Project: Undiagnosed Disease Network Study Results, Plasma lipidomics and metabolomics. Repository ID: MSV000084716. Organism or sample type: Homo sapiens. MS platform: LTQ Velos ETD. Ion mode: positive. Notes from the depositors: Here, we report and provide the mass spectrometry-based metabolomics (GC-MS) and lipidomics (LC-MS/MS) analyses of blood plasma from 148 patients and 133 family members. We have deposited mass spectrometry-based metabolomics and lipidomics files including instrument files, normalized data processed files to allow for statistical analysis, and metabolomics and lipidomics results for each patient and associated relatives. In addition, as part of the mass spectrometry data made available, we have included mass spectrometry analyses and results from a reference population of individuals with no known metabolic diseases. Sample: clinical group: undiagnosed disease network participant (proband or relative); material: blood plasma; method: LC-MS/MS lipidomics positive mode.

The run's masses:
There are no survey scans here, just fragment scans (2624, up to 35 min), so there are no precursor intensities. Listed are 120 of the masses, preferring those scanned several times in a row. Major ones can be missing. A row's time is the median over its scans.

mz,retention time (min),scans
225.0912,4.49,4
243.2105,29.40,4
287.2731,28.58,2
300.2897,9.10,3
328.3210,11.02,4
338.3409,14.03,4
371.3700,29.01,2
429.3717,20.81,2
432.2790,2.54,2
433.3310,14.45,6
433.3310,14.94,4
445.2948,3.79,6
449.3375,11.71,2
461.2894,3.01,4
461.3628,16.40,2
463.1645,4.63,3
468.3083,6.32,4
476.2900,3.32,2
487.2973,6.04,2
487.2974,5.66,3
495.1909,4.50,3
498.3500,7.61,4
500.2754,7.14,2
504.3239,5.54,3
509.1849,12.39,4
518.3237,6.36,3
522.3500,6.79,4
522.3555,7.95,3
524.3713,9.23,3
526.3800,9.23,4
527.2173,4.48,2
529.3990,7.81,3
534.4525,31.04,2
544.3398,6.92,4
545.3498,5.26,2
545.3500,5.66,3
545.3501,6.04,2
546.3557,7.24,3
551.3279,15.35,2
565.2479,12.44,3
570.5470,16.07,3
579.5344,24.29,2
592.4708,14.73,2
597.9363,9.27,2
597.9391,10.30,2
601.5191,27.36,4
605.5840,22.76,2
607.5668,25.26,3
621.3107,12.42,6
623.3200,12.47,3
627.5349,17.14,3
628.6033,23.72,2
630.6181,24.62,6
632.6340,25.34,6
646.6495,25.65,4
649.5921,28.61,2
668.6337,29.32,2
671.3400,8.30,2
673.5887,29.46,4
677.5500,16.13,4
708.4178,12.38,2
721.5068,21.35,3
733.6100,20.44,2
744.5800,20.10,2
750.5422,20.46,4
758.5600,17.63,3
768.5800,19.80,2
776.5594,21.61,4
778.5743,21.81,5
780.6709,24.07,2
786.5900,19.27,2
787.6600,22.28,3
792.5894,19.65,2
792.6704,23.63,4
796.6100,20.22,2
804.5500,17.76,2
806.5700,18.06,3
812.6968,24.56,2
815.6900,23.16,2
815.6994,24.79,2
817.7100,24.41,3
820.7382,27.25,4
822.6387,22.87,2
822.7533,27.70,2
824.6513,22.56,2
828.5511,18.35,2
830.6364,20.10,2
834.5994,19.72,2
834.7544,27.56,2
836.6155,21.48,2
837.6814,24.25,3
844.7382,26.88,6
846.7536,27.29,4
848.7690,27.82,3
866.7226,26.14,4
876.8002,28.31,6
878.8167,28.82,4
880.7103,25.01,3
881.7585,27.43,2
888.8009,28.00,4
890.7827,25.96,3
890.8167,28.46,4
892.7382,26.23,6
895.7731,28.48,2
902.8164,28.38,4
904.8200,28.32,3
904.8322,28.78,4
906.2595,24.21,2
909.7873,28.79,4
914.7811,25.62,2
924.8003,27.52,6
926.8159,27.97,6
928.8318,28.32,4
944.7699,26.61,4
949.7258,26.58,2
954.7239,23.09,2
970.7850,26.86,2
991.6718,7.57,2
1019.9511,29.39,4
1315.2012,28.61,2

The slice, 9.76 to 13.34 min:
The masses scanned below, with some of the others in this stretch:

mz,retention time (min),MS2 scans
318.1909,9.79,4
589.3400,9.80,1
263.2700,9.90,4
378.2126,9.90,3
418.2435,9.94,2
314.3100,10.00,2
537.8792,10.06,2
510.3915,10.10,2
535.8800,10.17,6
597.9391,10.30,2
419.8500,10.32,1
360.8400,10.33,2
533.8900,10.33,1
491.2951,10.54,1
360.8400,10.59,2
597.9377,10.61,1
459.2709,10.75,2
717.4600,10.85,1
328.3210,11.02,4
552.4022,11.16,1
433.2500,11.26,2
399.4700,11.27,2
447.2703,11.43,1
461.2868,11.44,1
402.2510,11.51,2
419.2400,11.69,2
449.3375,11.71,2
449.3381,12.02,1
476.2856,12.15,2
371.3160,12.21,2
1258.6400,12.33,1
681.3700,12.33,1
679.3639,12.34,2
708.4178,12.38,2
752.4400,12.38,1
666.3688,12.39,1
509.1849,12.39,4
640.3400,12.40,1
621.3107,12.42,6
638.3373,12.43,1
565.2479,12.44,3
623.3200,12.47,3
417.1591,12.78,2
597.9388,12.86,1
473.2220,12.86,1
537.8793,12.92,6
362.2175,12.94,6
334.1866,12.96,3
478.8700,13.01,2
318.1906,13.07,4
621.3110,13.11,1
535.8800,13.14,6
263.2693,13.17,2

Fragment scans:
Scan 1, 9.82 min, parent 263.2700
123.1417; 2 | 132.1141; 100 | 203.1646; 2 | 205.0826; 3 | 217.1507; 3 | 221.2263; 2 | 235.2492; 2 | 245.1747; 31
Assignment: Best ion formula, uncertain: C14H35N2O2+. This scan alone may not settle the call. (p = 0.73)

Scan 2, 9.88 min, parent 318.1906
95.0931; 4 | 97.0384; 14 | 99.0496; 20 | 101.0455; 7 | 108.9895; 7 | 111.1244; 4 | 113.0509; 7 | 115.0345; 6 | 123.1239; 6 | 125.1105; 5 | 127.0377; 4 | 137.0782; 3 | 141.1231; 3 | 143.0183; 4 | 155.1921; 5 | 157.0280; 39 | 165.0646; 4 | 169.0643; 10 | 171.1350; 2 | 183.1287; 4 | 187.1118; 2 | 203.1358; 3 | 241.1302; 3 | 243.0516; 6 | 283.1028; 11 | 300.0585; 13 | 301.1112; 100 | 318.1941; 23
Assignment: The ion is C15H28NO6+. This scan alone may not settle the call. Much of the strong signal is not assigned to this ion.

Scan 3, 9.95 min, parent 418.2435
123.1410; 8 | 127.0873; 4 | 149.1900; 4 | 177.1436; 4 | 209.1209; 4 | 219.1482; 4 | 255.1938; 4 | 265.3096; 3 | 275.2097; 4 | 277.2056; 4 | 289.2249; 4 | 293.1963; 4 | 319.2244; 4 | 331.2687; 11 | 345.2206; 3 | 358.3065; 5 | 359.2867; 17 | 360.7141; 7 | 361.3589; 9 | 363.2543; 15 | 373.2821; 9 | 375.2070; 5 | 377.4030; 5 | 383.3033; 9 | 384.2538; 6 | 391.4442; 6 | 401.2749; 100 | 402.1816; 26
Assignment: Best ion formula, uncertain: C20H36NO8+. This scan alone may not settle the call. Much of the strong signal is not assigned to this ion.

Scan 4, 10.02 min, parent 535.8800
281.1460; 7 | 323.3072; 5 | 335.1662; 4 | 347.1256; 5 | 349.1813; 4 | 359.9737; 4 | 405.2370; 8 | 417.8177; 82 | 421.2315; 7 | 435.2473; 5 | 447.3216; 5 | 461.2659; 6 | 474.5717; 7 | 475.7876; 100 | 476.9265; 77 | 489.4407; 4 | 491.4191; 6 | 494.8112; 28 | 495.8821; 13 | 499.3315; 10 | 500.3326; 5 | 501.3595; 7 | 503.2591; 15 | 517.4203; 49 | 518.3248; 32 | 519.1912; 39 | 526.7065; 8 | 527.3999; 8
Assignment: Likely inorganic or metal-containing ion. This scan alone may not settle the call. (p = 0.78)

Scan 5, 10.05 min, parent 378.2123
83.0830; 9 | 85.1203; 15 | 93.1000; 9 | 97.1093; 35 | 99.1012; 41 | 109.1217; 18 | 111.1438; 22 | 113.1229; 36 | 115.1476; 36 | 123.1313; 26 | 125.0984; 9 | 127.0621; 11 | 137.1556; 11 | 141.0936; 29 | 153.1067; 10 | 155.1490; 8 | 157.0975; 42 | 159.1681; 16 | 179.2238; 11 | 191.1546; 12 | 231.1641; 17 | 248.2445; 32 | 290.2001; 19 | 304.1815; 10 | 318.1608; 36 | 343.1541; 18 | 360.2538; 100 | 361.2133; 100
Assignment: Best ion formula, uncertain: C17H32NO8+. This spectrum alone may not be enough to confirm it.

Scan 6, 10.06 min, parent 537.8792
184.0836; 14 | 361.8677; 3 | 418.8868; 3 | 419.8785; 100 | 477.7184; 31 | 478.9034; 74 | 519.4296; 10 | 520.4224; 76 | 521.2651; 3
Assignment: Likely inorganic or metal-containing ion. This scan alone may not settle the call. (p = 0.78)

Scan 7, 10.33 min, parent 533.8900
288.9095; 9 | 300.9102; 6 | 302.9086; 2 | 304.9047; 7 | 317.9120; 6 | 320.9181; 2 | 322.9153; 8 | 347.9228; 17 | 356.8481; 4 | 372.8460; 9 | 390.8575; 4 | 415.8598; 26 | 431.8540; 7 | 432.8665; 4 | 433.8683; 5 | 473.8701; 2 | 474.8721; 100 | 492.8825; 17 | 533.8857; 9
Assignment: Likely inorganic or metal-containing ion. (p = 0.80)

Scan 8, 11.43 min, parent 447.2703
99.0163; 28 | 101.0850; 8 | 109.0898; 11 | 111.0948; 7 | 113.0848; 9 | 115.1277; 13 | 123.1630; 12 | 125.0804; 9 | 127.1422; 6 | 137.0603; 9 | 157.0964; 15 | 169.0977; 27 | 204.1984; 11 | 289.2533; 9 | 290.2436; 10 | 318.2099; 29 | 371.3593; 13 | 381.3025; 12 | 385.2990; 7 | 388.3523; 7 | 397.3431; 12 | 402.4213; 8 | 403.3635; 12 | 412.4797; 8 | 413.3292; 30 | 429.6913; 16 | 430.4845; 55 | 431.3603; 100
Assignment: By mass alone: 169.0977 C8H13N2O2+, 137.0603 C8H9O2+.

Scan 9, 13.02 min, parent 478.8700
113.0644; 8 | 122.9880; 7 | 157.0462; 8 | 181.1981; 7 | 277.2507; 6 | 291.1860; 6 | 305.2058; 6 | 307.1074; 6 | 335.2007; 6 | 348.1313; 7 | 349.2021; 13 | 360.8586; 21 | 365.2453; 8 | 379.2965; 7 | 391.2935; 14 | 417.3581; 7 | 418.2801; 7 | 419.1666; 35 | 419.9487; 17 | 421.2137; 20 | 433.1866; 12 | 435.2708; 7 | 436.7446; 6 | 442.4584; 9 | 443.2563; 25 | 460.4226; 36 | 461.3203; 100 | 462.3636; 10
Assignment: Likely inorganic or metal-containing ion. This scan alone may not settle the call. (p = 0.78)

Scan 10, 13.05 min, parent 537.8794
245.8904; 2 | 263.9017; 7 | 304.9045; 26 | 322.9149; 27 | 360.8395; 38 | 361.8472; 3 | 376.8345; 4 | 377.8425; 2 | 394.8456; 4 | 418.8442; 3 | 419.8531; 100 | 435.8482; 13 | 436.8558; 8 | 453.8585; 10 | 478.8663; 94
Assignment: Likely inorganic or metal-containing ion. (p = 0.80)

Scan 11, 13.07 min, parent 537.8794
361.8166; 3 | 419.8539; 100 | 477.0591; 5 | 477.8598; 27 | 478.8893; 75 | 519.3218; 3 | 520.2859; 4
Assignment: Likely inorganic or metal-containing ion. This scan alone may not settle the call. (p = 0.78)

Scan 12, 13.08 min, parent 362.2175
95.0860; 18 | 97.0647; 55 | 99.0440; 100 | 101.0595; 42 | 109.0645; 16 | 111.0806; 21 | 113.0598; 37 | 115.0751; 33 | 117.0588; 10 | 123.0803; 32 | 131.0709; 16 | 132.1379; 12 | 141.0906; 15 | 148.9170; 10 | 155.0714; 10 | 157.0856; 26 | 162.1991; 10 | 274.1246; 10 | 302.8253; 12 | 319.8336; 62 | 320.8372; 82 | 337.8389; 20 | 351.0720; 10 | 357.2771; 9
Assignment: Ion C17H32NO7+, likely [M+NH4]+ of C17H28O7; structure open. This scan alone may not settle the call. (p = 0.75).
Fragment ions: 95.0860 C7H11+; 97.0647 C6H9O+; 99.0440 C5H7O2+; 101.0595 C5H9O2+; 109.0645 C7H9O+; 111.0806 C7H11O+; 113.0598 C6H9O2+; 115.0751 C6H11O2+; 123.0803 C8H11O+; 131.0709 C6H11O3+; 141.0906 C8H13O2+; 157.0856 C8H13O3+

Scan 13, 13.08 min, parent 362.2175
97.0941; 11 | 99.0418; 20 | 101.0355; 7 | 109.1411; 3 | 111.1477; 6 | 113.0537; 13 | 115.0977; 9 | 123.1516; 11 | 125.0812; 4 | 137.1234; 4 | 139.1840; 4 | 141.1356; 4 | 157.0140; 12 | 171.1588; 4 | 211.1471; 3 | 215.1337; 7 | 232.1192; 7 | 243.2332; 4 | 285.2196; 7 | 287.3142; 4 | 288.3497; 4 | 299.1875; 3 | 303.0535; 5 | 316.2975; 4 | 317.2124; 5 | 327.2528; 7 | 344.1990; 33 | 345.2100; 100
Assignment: The ion is C17H32NO7+. This scan alone may not settle the call.

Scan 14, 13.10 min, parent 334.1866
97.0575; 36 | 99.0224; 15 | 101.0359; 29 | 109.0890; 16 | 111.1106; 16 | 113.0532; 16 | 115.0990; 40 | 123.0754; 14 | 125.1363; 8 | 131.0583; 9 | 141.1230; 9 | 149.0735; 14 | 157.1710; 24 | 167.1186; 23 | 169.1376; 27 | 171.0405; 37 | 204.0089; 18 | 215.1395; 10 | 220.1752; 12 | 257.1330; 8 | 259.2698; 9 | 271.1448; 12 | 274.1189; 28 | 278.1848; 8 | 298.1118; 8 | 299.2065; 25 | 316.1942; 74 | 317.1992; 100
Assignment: By mass alone: 167.1186 C9H15N2O+.

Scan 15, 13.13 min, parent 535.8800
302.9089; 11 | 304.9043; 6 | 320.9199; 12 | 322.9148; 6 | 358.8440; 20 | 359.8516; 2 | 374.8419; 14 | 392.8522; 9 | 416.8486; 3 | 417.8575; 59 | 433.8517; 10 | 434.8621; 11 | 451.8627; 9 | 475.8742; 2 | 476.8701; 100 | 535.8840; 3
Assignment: Likely inorganic or metal-containing ion. (p = 0.80)

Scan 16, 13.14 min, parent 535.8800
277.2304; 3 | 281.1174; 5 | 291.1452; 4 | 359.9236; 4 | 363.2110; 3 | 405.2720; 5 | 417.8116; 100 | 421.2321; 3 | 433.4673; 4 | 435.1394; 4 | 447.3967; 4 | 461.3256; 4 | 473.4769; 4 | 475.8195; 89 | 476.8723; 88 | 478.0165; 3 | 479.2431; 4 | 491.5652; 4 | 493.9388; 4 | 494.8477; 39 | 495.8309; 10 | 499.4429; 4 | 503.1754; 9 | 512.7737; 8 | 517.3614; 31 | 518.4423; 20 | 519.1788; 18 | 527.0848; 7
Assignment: Likely inorganic or metal-containing ion. This scan alone may not settle the call. (p = 0.78)

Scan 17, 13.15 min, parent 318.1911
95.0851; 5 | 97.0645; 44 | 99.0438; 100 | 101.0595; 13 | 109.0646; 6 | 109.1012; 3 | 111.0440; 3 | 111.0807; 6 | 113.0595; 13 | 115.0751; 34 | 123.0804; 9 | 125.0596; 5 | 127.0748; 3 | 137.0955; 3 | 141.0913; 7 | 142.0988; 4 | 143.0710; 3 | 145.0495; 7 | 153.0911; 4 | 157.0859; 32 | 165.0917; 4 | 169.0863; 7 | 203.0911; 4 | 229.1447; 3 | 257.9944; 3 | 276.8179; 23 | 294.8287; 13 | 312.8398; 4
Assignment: Ion C15H28NO6+, likely [M+NH4]+ of C15H24O6; structure open. (p = 0.86).
Chance of each structure for C15H24O6 [M+NH4]+: CC=COC1C(C2COC(C)(C)O2)OC2OC(C)(C)OC21 (11%); other (89%)
Fragment ions: 95.0851 C7H11+; 97.0645 C6H9O+; 99.0438 C5H7O2+; 101.0595 C5H9O2+; 109.0646 C7H9O+; 111.0807 C7H11O+; 113.0595 C6H9O2+; 115.0751 C6H11O2+; 123.0804 C8H11O+; 125.0596 C7H9O2+; 141.0913 C8H13O2+; 145.0495 C6H9O4+; 153.0911 C9H13O2+; 157.0859 C8H13O3+; 169.0863 C9H13O3+; 203.0911 C9H15O5+

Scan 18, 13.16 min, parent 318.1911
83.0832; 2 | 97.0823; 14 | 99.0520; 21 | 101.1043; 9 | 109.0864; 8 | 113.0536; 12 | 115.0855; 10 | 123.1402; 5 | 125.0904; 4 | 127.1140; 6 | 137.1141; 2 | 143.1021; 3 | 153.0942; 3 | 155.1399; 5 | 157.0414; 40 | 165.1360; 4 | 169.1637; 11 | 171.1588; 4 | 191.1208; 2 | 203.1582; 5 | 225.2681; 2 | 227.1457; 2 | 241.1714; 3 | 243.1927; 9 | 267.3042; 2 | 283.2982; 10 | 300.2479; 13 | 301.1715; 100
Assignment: Best ion formula, uncertain: C15H28NO6+. This scan alone may not settle the call. Much of the strong signal is not assigned to this ion.

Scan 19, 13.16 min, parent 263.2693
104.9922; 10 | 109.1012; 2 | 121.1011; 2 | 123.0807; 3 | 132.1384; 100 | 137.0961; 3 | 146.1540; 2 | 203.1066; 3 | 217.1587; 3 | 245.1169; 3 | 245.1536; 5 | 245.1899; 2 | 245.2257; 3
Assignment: Best ion formula, uncertain: C14H35N2O2+. (p = 0.74).
Fragment ions: 132.1384 C7H18NO+

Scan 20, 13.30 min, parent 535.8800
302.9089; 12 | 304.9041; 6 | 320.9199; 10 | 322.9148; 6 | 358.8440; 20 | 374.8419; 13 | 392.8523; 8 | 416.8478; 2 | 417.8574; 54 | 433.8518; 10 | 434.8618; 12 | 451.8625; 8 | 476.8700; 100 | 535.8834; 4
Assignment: Likely inorganic or metal-containing ion. (p = 0.80)

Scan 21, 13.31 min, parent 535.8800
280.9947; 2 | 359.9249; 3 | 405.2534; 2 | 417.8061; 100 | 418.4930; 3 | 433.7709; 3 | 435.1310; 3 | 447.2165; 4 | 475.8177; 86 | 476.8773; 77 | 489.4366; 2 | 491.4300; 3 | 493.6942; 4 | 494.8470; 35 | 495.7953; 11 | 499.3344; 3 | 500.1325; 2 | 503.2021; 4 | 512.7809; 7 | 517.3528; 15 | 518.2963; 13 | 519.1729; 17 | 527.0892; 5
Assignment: Likely inorganic or metal-containing ion. (p = 0.80)

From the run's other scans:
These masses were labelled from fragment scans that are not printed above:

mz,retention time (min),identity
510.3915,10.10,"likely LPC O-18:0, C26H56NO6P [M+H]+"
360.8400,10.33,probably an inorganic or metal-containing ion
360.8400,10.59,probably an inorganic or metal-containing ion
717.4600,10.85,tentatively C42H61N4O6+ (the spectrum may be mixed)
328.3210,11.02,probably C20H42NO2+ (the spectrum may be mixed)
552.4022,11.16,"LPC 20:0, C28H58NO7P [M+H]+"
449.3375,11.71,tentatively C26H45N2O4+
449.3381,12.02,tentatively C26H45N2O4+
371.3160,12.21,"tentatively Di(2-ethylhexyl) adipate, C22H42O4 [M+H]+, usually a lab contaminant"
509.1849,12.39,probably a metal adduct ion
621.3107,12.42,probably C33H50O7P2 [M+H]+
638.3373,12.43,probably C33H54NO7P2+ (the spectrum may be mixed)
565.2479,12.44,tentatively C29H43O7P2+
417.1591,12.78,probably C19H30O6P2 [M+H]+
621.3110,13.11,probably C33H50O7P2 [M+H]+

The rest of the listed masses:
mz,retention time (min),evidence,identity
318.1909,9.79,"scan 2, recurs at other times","probably C15H28NO6+ (the spectrum may be mixed) (perhaps background, or a peak's tail)"
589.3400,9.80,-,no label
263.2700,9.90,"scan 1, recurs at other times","tentatively C14H35N2O2+ (perhaps background, or a peak's tail)"
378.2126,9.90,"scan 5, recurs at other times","tentatively C17H32NO8+ (perhaps background, or a peak's tail)"
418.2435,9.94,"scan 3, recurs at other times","tentatively C20H36NO8+ (the spectrum may be mixed) (perhaps background, or a peak's tail)"
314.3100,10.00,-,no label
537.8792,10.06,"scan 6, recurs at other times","probably an inorganic or metal-containing ion (perhaps background, or a peak's tail)"
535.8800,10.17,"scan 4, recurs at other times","probably an inorganic or metal-containing ion (perhaps background, or a peak's tail)"
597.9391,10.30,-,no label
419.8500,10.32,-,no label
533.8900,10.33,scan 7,probably an inorganic or metal-containing ion
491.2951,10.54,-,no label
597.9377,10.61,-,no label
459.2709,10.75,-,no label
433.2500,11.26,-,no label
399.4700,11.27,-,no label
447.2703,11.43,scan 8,no label
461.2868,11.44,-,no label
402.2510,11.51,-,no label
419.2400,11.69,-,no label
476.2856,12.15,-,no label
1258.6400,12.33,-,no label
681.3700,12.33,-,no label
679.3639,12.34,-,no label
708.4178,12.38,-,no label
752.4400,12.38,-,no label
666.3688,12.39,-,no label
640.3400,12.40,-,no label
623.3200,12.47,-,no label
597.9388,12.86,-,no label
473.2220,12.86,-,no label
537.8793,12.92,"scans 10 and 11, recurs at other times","probably an inorganic or metal-containing ion (perhaps background, or a peak's tail)"
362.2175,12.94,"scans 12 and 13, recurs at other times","probably C17H28O7 [M+NH4]+ (perhaps background, or a peak's tail)"
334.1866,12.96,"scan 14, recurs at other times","no label (perhaps background, or a peak's tail)"
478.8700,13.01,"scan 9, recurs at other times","probably an inorganic or metal-containing ion (perhaps background, or a peak's tail)"
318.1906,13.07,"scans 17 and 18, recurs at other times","probably C15H24O6 [M+NH4]+ (perhaps background, or a peak's tail)"
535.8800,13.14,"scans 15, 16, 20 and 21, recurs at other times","probably an inorganic or metal-containing ion (perhaps background, or a peak's tail)"
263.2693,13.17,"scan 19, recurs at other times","tentatively C14H35N2O2+ (perhaps background, or a peak's tail)"